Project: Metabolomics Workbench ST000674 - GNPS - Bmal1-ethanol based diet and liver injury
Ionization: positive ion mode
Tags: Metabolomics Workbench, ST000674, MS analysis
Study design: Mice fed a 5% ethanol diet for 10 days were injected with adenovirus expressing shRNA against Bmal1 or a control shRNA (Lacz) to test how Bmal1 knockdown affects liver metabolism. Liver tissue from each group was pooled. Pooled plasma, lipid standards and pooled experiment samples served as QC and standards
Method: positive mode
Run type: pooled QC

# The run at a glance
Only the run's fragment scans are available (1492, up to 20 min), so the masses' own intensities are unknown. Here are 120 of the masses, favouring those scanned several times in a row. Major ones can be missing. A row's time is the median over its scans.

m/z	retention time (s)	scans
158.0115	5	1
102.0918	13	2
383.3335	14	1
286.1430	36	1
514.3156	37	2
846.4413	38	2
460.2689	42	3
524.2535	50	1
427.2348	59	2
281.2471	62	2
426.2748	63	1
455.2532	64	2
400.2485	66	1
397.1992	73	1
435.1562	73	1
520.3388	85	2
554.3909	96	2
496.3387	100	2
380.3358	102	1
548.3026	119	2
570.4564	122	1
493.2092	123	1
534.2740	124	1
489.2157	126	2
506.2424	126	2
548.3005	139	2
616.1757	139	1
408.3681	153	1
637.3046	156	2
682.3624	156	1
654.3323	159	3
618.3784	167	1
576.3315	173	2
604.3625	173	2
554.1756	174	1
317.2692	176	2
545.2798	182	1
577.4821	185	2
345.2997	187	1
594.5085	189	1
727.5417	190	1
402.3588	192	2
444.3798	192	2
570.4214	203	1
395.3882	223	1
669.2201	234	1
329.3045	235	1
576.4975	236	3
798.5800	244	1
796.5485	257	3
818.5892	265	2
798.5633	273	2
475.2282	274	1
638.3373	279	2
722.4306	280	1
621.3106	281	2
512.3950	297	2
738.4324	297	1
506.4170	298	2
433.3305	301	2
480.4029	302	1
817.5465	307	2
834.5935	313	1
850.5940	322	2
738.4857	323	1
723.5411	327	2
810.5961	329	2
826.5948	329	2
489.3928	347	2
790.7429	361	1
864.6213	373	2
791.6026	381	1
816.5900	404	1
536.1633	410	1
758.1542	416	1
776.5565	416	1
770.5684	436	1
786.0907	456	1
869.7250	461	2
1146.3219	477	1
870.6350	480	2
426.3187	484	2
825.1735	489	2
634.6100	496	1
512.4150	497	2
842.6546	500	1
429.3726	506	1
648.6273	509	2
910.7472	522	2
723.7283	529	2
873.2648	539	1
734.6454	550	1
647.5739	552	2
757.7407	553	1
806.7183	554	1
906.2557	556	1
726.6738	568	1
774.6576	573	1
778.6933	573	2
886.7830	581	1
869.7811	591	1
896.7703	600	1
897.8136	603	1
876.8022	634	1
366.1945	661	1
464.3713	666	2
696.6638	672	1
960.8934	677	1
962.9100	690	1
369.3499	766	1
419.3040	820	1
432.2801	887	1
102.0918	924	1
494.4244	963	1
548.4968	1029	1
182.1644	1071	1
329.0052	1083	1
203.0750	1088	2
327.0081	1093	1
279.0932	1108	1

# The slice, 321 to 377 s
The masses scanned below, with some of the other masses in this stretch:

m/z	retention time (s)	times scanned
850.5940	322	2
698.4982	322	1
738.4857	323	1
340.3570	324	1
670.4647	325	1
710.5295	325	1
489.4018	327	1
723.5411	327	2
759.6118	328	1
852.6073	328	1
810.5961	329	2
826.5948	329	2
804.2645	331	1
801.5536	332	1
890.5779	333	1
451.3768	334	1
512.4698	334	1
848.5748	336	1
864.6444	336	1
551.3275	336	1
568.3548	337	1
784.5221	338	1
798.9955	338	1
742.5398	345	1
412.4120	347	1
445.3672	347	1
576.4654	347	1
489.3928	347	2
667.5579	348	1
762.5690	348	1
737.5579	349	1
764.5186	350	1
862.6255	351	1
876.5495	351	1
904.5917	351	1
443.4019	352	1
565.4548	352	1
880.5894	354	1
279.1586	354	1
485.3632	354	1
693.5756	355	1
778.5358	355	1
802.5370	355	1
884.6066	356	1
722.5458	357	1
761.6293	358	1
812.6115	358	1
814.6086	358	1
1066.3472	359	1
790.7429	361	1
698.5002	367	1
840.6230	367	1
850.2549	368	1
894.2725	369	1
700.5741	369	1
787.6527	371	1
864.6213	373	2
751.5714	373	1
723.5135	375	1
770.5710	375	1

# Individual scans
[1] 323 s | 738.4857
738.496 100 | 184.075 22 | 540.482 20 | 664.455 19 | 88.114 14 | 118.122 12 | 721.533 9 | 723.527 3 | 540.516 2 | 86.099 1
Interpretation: Fragments with one fitting formula: 118.122 C6H16NO+. Candidate ion formulas, none certain: C44H69NO6P+, score 0.10. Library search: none.

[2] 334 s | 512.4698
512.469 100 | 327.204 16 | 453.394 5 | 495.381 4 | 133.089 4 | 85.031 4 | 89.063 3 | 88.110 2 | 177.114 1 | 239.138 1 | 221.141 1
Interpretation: Best ion formula, uncertain: C31H62NO4+.

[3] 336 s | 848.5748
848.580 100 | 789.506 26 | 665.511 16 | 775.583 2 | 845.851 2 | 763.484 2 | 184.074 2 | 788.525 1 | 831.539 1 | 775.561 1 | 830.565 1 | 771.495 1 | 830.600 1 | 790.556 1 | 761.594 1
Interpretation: Likely the lipid PC 38:4;O (C46H84NO9P, [M+Na]+). Confidence 0.86.
Annotated peaks:
- 788.525 C43H76NNaO8P+
- 789.506 C43H75NaO9P+
- 848.580 precursor

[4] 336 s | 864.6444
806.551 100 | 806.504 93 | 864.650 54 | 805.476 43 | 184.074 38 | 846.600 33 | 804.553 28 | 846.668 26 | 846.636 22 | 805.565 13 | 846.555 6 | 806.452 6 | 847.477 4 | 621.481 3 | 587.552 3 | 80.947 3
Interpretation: Best ion formula, uncertain: C50H91NO8P+.

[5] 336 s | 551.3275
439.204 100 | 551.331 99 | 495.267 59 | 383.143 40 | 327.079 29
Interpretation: Tentatively bis(2,4-ditert-butylphenyl) phenyl phosphate, CC(C)(C)c1ccc(OP(=O)(Oc2ccccc2)Oc2ccc(C(C)(C)C)cc2C(C)(C)C)c(C(C)(C)C)c1 (C34H47O4P, [M+H]+). Confidence 0.55.
Annotated peaks:
- 327.079 C18H16O4P+
- 383.143 C22H24O4P+
- 439.204 C26H32O4P+
- 495.267 C30H40O4P+
- 551.331 precursor
Possible structures for C34H47O4P [M+H]+ (probability):
- bis(2,4-ditert-butylphenyl) phenyl phosphate, CC(C)(C)c1ccc(OP(=O)(Oc2ccccc2)Oc2ccc(C(C)(C)C)cc2C(C)(C)C)c(C(C)(C)C)c1 55%
- not listed 45%

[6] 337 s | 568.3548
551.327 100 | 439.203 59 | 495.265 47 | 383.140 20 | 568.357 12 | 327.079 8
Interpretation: Elutes with scan 5, and the two masses fit one molecule, C34H47O4P, as [M+H]+ there and [M+NH4]+ here. The ion is then C34H51NO4P+.
Annotated peaks:
- 327.079 C18H16O4P+
- 383.140 C22H24O4P+
- 439.203 C26H32O4P+
- 495.265 C30H40O4P+
- 551.327 C34H48O4P+
- 568.357 precursor
Possible structures for C34H47O4P [M+NH4]+ (probability):
- bis(2,4-ditert-butylphenyl) phenyl phosphate, CC(C)(C)c1ccc(OP(=O)(Oc2ccccc2)Oc2ccc(C(C)(C)C)cc2C(C)(C)C)c(C(C)(C)C)c1 22%
- CC(C)(C)c1ccc(OP(=O)(Oc2ccc(C(C)(C)C)cc2)Oc2ccc(C(C)(C)C)cc2C(C)(C)C)cc1 (in silico) 12%
- not listed 66%

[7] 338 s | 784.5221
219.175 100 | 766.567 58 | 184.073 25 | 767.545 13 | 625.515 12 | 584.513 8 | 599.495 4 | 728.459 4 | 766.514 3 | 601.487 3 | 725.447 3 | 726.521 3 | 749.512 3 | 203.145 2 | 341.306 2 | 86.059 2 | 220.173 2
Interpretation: Likely formula C48H69N3O6 ([M+H]+, ion C48H70N3O6+). Confidence 0.70.
Annotated peaks:
- 219.175 C15H23O+
- 599.495 C41H63N2O+

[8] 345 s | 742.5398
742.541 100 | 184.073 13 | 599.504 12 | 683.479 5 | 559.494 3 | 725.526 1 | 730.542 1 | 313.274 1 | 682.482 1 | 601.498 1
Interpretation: Best ion formula, uncertain: C41H77NO8P+. A better scan would help confirm this. Confidence 0.83.
Annotated peaks:
- 184.073 C5H15NO4P+
- 313.274 C19H37O3+
- 599.504 C39H67O4+
- 601.498 C35H70O5P+
- 682.482 C38H69NO7P+
- 742.541 precursor

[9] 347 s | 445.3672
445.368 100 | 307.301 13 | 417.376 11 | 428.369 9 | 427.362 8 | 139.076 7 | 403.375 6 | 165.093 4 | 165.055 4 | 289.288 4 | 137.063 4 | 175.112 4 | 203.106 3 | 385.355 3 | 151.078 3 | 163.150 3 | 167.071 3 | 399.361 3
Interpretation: Composition C29H49O3+; not identified further. A better scan would help confirm this.

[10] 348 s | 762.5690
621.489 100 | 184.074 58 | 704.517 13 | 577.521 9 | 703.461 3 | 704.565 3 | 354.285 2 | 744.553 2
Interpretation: A weak lead: PS O-35:1, C41H80NO9P, [M+H]+. Confidence 0.64.
Annotated peaks:
- 184.074 C5H15NO4P+
- 577.521 C37H69O4+
- 621.489 C34H70O7P+

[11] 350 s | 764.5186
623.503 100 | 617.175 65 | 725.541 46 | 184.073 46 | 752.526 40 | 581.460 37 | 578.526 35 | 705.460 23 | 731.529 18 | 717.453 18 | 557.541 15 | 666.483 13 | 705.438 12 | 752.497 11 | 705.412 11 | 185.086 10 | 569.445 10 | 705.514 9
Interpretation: Best ion formula, uncertain: C41H76NNaO8P+. This ion alone may not settle the call. Confidence 0.79.
Annotated peaks:
- 581.460 C38H61O4+
- 666.483 C36H70NNaO6P+

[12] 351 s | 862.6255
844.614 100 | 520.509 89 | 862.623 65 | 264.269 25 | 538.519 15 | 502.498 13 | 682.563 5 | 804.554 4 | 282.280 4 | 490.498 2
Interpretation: A weak lead: Hex2Cer 34:1;O2, C46H87NO13, [M+H]+. Confidence 0.67.
Annotated peaks:
- 264.269 C18H34N+
- 502.498 C34H64NO+
- 520.509 C34H66NO2+
- 538.519 C34H68NO3+
- 682.563 C40H76NO7+
- 844.614 C46H86NO12+
- 862.623 precursor

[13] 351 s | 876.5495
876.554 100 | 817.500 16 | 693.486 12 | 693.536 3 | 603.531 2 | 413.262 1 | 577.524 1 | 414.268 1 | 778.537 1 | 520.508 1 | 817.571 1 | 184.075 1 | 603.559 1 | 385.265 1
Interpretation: Likely formula C50H80NO8P ([M+Na]+, ion C50H80NNaO8P+). A better scan would help confirm this. Confidence 0.86.
Annotated peaks:
- 817.500 C47H73NNaO7P+•
- 876.554 precursor

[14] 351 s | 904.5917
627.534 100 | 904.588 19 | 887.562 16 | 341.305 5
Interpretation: Likely formula C47H83O13P ([M+NH4]+, ion C47H87NO13P+). Confidence 0.99. Class: Glycerophospholipids.
Annotated peaks:
- 341.305 C21H41O3+
- 627.534 C41H71O4+
- 887.562 C47H84O13P+
- 904.588 precursor

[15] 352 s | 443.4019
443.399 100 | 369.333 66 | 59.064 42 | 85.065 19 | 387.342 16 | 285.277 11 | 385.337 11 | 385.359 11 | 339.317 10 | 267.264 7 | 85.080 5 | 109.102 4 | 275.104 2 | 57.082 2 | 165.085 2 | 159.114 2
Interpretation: Mass differences fit C4H8 to 387.342. Fragments with one fitting formula: 109.102 C8H13+. No confident formula. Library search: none.

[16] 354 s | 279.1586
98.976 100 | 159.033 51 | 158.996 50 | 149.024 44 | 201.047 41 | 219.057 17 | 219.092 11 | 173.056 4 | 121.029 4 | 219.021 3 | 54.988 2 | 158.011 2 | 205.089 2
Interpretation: Best ion formula, uncertain: C16H23O4+. May be an in-source fragment. Some main peaks are unassigned, so the spectrum may be mixed.

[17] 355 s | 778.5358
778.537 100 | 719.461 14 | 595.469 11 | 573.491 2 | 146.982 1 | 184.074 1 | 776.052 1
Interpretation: Best ion formula, uncertain: C42H78NNaO8P+. Confidence 0.51.
Annotated peaks:
- 146.982 C2H5NaO4P+
- 573.491 C37H65O4+
- 719.461 C39H69NaO8P+
- 778.537 precursor

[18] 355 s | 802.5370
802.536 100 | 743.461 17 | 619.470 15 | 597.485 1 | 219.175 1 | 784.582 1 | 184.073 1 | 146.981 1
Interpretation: Likely the lipid PC 36:5 (C44H78NO8P, [M+Na]+). Confidence 0.86.
Annotated peaks:
- 219.175 C15H23O+
- 743.461 C41H69NaO8P+
- 802.536 precursor

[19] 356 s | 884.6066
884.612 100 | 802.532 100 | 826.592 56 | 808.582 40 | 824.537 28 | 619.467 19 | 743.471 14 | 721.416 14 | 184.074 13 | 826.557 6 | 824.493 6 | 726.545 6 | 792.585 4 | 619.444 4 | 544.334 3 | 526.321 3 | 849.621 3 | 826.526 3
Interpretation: A weak lead: Hex2Cer 34:1;O2, C46H87NO13, [M+Na]+. This ion alone may not settle the call. Confidence 0.56.

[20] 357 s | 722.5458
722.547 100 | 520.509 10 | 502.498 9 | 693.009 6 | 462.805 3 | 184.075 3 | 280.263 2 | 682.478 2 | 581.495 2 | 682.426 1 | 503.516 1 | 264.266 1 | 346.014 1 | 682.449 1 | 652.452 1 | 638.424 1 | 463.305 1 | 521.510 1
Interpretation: Best ion formula, uncertain: C40H78NNaO6P+. This ion alone may not settle the call. Confidence 0.86.
Annotated peaks:
- 264.266 C16H35NNa+
- 503.516 C33H68NaO+
- 722.547 precursor

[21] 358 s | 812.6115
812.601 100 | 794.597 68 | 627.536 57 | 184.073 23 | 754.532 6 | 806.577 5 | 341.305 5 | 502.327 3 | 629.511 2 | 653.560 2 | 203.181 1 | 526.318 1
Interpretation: Best ion formula, uncertain: C46H87NO8P+. Confidence 0.70.
Annotated peaks:
- 184.073 C5H15NO4P+
- 341.305 C21H41O3+
- 627.536 C41H71O4+

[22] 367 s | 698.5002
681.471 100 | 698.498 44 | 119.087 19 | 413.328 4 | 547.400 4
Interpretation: Best ion formula, uncertain: C42H68NO7+. Confidence 0.58.
Annotated peaks:
- 119.087 C9H11+
- 681.471 C42H65O7+
- 698.498 precursor
Possible structures for C42H64O7 [M+NH4]+ (probability):
- CCCCCCCCCCCCCCCCCC(=O)OCC(O)C1OC(c2ccc(C)c(C)c2)OC2COC(c3ccc(C)c(C)c3)OC21 14%
- not listed 86%

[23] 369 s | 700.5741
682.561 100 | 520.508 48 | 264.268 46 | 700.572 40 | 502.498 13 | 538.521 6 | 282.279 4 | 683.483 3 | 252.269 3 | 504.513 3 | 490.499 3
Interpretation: [M+H]+ of HexCer 18:1;O2/16:0, C40H77NO8 (rule-based lipid annotation). Double-bond positions are not determined.
Annotated peaks:
- 264.268 C18H34N+
- 282.279 C18H36NO+
- 502.498 C34H64NO+
- 520.508 C34H66NO2+
- 538.521 C34H68NO3+
- 682.561 C40H76NO7+
- 700.572 precursor

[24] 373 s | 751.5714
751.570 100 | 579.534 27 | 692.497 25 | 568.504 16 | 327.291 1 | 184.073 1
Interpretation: Best ion formula, uncertain: C41H81N2NaO6P+. Confidence 0.80.
Annotated peaks:
- 692.497 C38H72NNaO6P+
- 751.570 precursor

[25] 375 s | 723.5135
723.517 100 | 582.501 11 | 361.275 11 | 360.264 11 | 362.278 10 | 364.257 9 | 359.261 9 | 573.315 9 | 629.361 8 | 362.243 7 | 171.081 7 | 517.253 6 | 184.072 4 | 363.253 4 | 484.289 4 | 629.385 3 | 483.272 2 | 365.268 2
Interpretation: Best ion formula, uncertain: C41H73NO7P+. What was isolated is the M+1 isotope of that ion.

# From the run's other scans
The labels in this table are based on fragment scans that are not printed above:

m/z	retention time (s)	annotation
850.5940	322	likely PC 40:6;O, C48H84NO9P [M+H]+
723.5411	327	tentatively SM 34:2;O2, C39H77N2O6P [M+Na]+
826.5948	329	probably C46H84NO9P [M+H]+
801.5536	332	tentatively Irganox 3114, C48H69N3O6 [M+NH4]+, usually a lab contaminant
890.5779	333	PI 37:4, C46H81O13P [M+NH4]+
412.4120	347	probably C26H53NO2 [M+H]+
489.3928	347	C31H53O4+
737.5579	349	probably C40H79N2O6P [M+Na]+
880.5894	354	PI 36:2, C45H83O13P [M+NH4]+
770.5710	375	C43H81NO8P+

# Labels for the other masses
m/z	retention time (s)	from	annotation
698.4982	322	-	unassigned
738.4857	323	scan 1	unassigned
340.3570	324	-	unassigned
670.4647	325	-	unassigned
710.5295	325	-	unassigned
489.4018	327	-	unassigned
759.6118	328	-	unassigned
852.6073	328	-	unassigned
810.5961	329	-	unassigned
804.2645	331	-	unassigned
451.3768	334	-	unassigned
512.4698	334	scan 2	tentatively C31H62NO4+
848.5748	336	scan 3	likely PC 38:4;O, C46H84NO9P [M+Na]+
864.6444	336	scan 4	tentatively C50H91NO8P+
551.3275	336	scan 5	tentatively bis(2,4-ditert-butylphenyl) phenyl phosphate, C34H47O4P [M+H]+, usually a lab contaminant
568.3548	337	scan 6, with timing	probably [M+NH4]+ of the molecule that gives 551.3275 (tentatively bis(2,4-ditert-butylphenyl) phenyl phosphate), usually a lab contaminant
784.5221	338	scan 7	probably C48H69N3O6 [M+H]+
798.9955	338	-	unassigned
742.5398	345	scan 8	tentatively C41H77NO8P+
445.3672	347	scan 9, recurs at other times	probably C29H49O3+ (perhaps background, or a peak's tail)
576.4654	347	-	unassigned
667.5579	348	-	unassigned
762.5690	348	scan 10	tentatively PS O-35:1, C41H80NO9P [M+H]+
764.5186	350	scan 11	tentatively C41H76NNaO8P+
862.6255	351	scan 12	tentatively Hex2Cer 34:1;O2, C46H87NO13 [M+H]+
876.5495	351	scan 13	probably C50H80NO8P [M+Na]+
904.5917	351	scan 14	probably C47H83O13P [M+NH4]+
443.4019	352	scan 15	unassigned
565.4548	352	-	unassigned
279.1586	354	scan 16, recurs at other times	tentatively C16H23O4+ (the spectrum may be mixed) (perhaps background, or a peak's tail)
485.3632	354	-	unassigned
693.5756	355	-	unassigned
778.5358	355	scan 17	tentatively C42H78NNaO8P+
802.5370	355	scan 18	likely PC 36:5, C44H78NO8P [M+Na]+
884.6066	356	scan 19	tentatively Hex2Cer 34:1;O2, C46H87NO13 [M+Na]+
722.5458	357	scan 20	tentatively C40H78NNaO6P+
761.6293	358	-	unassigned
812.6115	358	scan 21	tentatively C46H87NO8P+
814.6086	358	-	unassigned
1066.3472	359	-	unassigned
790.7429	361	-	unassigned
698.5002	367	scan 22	tentatively C42H68NO7+
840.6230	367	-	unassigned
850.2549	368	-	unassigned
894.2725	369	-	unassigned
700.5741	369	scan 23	HexCer 18:1;O2/16:0, C40H77NO8 [M+H]+
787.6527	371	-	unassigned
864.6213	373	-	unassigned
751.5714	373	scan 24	tentatively C41H81N2NaO6P+
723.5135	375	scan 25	perhaps an isotope peak of C41H73NO7P+

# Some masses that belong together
- At 336 s, 2 masses probably come from one molecule, tentatively bis(2,4-ditert-butylphenyl) phenyl phosphate (C34H47O4P), usually a lab contaminant: 551.3275 [M+H]+ and 568.3548 [M+NH4]+.